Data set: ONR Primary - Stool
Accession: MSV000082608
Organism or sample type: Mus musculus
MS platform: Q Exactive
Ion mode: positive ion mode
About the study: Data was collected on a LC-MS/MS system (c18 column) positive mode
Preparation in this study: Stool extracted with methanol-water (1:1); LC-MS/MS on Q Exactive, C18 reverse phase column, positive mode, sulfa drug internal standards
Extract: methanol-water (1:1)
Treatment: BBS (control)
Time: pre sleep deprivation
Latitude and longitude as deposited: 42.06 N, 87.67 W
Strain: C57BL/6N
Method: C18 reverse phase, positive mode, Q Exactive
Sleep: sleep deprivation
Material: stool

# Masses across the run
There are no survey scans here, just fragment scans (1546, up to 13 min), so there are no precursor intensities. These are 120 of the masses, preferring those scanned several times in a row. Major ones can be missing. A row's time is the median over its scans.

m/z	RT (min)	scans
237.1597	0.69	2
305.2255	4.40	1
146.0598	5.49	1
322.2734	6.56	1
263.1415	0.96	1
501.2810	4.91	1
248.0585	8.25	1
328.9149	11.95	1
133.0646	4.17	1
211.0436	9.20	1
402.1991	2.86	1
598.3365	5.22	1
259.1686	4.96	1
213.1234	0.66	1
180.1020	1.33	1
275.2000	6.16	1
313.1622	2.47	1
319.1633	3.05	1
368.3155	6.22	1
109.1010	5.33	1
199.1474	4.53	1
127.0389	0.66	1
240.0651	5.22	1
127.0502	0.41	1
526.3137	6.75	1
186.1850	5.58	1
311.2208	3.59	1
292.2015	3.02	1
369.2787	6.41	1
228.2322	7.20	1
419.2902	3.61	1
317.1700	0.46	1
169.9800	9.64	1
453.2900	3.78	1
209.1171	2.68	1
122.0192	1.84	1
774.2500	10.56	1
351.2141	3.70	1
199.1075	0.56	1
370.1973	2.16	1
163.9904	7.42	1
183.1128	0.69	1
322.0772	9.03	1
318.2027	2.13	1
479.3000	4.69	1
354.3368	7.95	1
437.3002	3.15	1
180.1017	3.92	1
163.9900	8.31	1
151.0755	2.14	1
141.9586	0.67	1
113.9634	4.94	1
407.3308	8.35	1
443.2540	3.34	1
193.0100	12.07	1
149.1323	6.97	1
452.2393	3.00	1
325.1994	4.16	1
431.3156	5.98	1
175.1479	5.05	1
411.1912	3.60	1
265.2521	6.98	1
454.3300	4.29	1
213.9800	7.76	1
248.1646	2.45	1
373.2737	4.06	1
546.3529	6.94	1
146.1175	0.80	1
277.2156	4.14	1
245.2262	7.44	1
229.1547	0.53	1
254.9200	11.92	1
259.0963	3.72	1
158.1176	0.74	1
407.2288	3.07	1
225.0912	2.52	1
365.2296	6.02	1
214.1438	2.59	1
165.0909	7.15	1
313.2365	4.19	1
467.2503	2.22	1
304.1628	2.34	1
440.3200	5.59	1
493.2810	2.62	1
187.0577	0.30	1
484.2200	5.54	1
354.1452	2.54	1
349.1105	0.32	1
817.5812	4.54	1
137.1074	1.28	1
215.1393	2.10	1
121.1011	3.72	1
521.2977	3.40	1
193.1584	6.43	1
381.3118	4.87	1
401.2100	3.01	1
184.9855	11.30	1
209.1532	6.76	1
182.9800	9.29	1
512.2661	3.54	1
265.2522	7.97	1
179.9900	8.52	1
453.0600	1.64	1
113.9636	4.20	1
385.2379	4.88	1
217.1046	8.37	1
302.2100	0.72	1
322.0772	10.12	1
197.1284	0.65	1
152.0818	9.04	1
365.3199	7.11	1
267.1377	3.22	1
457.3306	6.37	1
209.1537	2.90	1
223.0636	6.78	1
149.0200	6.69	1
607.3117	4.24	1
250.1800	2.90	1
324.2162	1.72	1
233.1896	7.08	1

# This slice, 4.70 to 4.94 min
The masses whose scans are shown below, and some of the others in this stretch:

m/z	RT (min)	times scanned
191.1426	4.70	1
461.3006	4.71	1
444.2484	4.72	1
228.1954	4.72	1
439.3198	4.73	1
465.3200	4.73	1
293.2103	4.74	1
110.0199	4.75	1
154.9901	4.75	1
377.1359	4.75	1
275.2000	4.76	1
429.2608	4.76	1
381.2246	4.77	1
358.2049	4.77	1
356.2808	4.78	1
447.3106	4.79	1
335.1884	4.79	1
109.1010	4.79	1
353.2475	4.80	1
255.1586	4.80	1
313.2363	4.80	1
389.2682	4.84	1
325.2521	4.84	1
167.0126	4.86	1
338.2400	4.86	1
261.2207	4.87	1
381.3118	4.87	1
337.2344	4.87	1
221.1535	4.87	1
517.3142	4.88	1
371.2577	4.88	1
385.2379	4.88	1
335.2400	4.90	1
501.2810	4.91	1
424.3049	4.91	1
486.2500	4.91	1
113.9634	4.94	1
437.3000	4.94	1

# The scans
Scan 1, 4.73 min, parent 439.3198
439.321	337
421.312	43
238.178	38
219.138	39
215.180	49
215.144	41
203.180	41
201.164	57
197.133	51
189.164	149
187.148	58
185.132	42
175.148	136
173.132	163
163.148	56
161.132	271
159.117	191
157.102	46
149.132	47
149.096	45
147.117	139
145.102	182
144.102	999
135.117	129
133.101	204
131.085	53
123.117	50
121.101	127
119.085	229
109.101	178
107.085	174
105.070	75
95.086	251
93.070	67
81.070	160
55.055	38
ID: The ion is C29H43O3+. (p = 1.00).
Peak assignments: 439.321 precursor; 215.180 C16H23+; 203.180 C15H23+; 201.164 C15H21+; 197.133 C15H17+; 189.164 C14H21+; 187.148 C14H19+; 185.132 C14H17+; 175.148 C13H19+; 173.132 C13H17+; 163.148 C12H19+; 161.132 C12H17+; 159.117 C12H15+; 157.102 C12H13+; 149.132 C11H17+; 149.096 C10H13O+; 147.117 C11H15+; 135.117 C10H15+; 133.101 C10H13+; 131.085 C10H11+; 123.117 C9H15+; 121.101 C9H13+; 119.085 C9H11+; 109.101 C8H13+; 107.085 C8H11+; 105.070 C8H9+; 95.086 C7H11+; 93.070 C7H9+; 81.070 C6H9+

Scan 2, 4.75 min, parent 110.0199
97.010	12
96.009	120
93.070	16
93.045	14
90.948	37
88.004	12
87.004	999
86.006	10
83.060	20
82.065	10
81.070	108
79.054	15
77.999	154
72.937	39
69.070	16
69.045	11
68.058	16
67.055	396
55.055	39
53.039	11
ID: No annotation.

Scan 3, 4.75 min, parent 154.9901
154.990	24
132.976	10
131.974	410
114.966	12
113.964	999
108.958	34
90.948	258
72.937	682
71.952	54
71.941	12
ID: Reads as inorganic or metal-containing ion. (p = 0.80)

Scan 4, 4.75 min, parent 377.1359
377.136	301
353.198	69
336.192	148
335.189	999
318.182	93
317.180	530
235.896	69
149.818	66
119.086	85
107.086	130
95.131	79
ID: The ion is C21H22NaO5+. A better scan would help confirm this. Much of the strong signal is not assigned to this ion.

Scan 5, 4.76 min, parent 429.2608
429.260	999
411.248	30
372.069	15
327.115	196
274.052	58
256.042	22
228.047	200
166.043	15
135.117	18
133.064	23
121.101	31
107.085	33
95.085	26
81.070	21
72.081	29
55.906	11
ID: Best ion formula, uncertain: C24H38NaO5+. A better scan would help confirm this.

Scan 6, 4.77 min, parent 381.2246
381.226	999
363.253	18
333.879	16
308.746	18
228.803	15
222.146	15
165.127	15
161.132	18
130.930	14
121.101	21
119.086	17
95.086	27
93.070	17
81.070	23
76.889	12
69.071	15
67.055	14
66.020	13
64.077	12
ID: Best ion formula, uncertain: C19H34NaO6+. Another ion of the same compound would help confirm this. (p = 0.75).
Peak assignments: 381.226 precursor; 165.127 C11H17O+; 161.132 C12H17+; 121.101 C9H13+; 119.086 C9H11+; 95.086 C7H11+; 93.070 C7H9+; 81.070 C6H9+; 69.071 C5H9+; 67.055 C5H7+

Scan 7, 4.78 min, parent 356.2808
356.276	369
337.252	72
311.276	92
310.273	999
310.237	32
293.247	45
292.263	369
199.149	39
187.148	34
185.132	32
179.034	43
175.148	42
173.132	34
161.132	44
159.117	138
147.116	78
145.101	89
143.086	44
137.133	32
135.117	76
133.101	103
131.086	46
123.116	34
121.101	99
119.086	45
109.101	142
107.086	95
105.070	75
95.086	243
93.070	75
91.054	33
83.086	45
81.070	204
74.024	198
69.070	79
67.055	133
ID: Likely formula C20H37NO4 ([M+H]+, ion C20H38NO4+). A better scan would help confirm this. (p = 0.79).
Possible structures for C20H37NO4 [M+H]+ (probability): 6% 18-(carboxymethylamino)octadec-9-enoic acid, O=C(O)CCCCCCCC=CCCCCCCCCNCC(=O)O; 5% NC(CCCCCCCCC=CCCCCCCCC(=O)O)C(=O)O (in silico); 89% none of these
Peak assignments: 356.276 precursor; 310.273 C19H36NO2+; 293.247 C19H33O2+; 292.263 C19H34NO+; 175.148 C13H19+; 161.132 C12H17+; 159.117 C12H15+; 147.116 C11H15+; 145.101 C11H13+; 143.086 C11H11+; 135.117 C10H15+; 133.101 C10H13+; 131.086 C10H11+; 121.101 C9H13+; 119.086 C9H11+; 109.101 C8H13+; 107.086 C8H11+; 105.070 C8H9+; 95.086 C7H11+; 93.070 C7H9+; 83.086 C6H11+; 81.070 C6H9+; 74.024 C2H4NO2+; 69.070 C5H9+; 67.055 C5H7+

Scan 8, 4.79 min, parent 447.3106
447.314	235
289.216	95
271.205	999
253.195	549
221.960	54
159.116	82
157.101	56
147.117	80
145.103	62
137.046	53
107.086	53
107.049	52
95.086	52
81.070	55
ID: Likely formula C27H42O5 ([M+H]+, ion C27H43O5+). (p = 0.85). Class: Steroids and steroid derivatives.
Peak assignments: 447.314 precursor; 289.216 C19H29O2+; 271.205 C19H27O+; 253.195 C19H25+; 159.116 C12H15+; 157.101 C12H13+; 147.117 C11H15+; 107.086 C8H11+; 107.049 C7H7O+; 95.086 C7H11+; 81.070 C6H9+

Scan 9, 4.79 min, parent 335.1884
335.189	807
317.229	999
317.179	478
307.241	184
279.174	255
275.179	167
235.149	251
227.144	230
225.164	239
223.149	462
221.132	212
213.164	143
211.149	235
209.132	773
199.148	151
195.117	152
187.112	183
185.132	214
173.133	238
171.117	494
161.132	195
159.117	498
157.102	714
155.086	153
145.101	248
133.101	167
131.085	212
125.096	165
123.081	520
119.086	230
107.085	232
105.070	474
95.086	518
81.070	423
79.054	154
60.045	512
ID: Best ion formula, uncertain: C19H28ClN2O+. A better scan would help confirm this. (p = 0.81).
Peak assignments: 335.189 precursor; 317.179 C19H26ClN2+; 279.174 C17H26ClN+•; 227.144 C16H19O+; 225.164 C17H21+; 223.149 C17H19+; 213.164 C16H21+; 211.149 C16H19+; 209.132 C16H17+; 199.148 C15H19+; 187.112 C13H15O+; 185.132 C14H17+; 173.133 C13H17+; 171.117 C13H15+; 161.132 C12H17+; 159.117 C12H15+; 157.102 C12H13+; 155.086 C12H11+; 145.101 C11H13+; 133.101 C10H13+; 131.085 C10H11+; 125.096 C8H13O+; 123.081 C8H11O+; 119.086 C9H11+; 107.085 C8H11+; 105.070 C8H9+; 95.086 C7H11+; 81.070 C6H9+; 79.054 C6H7+; 60.045 C2H6NO+

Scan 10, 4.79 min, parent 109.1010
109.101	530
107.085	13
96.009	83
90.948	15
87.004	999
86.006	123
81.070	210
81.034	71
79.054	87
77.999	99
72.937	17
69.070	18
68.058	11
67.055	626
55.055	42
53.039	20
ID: The ion is C8H13+.

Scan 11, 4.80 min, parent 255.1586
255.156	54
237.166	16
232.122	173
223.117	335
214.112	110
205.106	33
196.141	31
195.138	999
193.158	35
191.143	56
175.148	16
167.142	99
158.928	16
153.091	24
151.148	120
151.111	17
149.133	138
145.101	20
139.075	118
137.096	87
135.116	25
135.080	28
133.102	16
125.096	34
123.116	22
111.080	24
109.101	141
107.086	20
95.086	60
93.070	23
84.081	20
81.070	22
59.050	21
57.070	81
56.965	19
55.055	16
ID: Likely formula C14H22O4 ([M+H]+, ion C14H23O4+). (p = 0.87).
Peak assignments: 255.156 precursor; 195.138 C12H19O2+; 191.143 C13H19O+; 167.142 C11H19O+; 151.148 C11H19+; 149.133 C11H17+; 139.075 C8H11O2+; 137.096 C9H13O+; 109.101 C8H13+; 95.086 C7H11+; 57.070 C4H9+

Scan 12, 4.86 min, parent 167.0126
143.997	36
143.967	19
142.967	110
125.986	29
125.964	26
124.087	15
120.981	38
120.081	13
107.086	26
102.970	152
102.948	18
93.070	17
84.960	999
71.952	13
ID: Reads as inorganic or metal-containing ion. (p = 0.80)

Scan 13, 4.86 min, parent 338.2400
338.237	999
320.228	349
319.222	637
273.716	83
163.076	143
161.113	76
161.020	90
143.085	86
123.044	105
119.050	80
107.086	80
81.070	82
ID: Fragments with one fitting formula: 123.044 C7H7O2+, 107.086 C8H11+, 81.070 C6H9+.

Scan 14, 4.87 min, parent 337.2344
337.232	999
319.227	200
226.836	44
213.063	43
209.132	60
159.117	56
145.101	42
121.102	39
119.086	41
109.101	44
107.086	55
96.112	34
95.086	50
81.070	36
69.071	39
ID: Fragments with one fitting formula: 121.102 C9H13+, 109.101 C8H13+, 107.086 C8H11+, 95.086 C7H11+, 81.070 C6H9+.

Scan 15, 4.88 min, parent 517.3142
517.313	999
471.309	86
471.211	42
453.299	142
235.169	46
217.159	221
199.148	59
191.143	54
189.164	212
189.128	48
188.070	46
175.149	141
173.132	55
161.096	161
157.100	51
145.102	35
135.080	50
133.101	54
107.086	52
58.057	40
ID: Losses from the precursor: CH2O2 to 471.309, CH2O2 + H2O to 453.299. Formula candidates: C30H45O7+, score 0.67. If right, neutral C30H44O7, [M+H]+. If C30H45O7+: fragment formulas: 471.309 C29H43O5+, 453.299 C29H41O4+, 235.169 C15H23O2+, 217.159 C15H21O+, 199.148 C15H19+, 191.143 C13H19O+, 189.164 C14H21+, 189.128 C13H17O+, 175.149 C13H19+, 173.132 C13H17+, 161.096 C11H13O+, 157.100 C12H13+, 145.102 C11H13+, 135.080 C9H11O+, 133.101 C10H13+, 107.086 C8H11+.

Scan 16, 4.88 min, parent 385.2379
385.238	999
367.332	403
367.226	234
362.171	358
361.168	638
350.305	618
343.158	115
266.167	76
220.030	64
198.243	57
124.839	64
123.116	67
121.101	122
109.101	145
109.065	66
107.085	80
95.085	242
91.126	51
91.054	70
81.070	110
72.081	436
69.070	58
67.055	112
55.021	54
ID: The ion is C24H33O4+. A better scan would help confirm this. Much of the strong signal is not assigned to this ion.

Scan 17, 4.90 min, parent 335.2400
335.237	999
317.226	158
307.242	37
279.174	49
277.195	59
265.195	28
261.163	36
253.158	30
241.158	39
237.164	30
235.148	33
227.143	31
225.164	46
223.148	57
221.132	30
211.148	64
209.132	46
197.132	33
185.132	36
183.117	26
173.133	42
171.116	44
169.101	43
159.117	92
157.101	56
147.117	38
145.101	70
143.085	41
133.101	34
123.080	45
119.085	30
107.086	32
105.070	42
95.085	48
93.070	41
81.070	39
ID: Fragments with one fitting formula: 173.133 C13H17+, 159.117 C12H15+, 147.117 C11H15+, 145.101 C11H13+, 133.101 C10H13+, 123.080 C8H11O+, 119.085 C9H11+, 107.086 C8H11+, 105.070 C8H9+, 95.085 C7H11+, 93.070 C7H9+, 81.070 C6H9+.

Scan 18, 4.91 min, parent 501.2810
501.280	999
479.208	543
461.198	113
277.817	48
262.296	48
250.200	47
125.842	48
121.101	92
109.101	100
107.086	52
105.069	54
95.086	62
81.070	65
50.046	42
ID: The ion is C27H42NaO7+. Another ion of the same compound would help confirm this.

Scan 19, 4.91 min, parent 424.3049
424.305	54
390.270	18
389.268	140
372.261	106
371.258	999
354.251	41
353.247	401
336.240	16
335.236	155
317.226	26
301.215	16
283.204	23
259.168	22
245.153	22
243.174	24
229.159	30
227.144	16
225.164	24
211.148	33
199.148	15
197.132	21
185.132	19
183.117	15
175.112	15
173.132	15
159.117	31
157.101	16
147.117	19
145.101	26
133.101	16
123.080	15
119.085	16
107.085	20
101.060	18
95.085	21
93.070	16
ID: [M+NH4]+ of C24H38O5; probably 3-alpha-7-beta-12-keto, CC(CCC(=O)O)C1CCC2C3C(O)CC4CC(O)CCC4(C)C3CC(=O)C12C or a near isomer. (p = 0.82). Class: Steroids and steroid derivatives.
Possible structures for C24H38O5 [M+NH4]+ (probability): 45% 3-alpha-7-beta-12-keto, CC(CCC(=O)O)C1CCC2C3C(O)CC4CC(O)CCC4(C)C3CC(=O)C12C; 5% CC(CCC(=O)O)C1CCC2C3C(=O)C(O)C4CC(O)CCC4(C)C3CCC12C; 4% 3alpha,12beta-Dihydroxy-11-oxo-5beta-cholan-24-oic Acid, CC(CCC(=O)O)C1CCC2C3CCC4CC(O)CCC4(C)C3C(=O)C(O)C12C; 3% CC(CCC(=O)O)C1CCC2C3OC(=O)CC4CC(O)CCC4(C)C3CCC12C; 3% CC(CCC(=O)O)C1CC(=O)C2C3CCC4CC(O)CCC4(C)C3CC(O)C12C; 40% none of these
Peak assignments: 424.305 precursor; 389.268 C24H37O4+; 371.258 C24H35O3+; 353.247 C24H33O2+; 335.236 C24H31O+

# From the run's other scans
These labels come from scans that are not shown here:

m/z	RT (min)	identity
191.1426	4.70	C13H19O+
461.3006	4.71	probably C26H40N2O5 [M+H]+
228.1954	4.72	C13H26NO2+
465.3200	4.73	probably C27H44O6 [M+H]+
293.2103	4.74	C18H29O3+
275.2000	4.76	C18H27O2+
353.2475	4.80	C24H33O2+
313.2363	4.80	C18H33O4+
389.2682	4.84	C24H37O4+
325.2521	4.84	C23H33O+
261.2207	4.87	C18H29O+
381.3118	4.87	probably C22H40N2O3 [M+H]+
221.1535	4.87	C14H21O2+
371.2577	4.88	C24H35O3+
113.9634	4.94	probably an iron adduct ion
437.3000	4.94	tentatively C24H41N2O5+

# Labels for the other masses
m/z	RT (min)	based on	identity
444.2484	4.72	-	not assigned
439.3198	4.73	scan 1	C29H43O3+
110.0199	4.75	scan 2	not assigned
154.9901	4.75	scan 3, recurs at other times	probably an inorganic or metal-containing ion (perhaps background, or a peak's tail)
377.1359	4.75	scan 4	probably C21H22NaO5+ (the spectrum may be mixed)
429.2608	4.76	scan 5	tentatively C24H38NaO5+
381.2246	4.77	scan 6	tentatively C19H34NaO6+
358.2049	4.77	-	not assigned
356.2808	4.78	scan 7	probably C20H37NO4 [M+H]+
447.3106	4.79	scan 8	probably C27H42O5 [M+H]+
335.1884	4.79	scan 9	tentatively C19H28ClN2O+
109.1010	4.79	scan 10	probably C8H13+
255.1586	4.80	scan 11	probably C14H22O4 [M+H]+
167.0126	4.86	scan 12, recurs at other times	probably an inorganic or metal-containing ion (perhaps background, or a peak's tail)
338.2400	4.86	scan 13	not assigned
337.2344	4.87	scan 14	not assigned
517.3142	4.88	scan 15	not assigned
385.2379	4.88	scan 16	probably C24H33O4+ (the spectrum may be mixed)
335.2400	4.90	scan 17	not assigned
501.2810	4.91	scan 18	probably C27H42NaO7+
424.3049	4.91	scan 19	likely 3-alpha-7-beta-12-keto or an isomer, C24H38O5 [M+NH4]+
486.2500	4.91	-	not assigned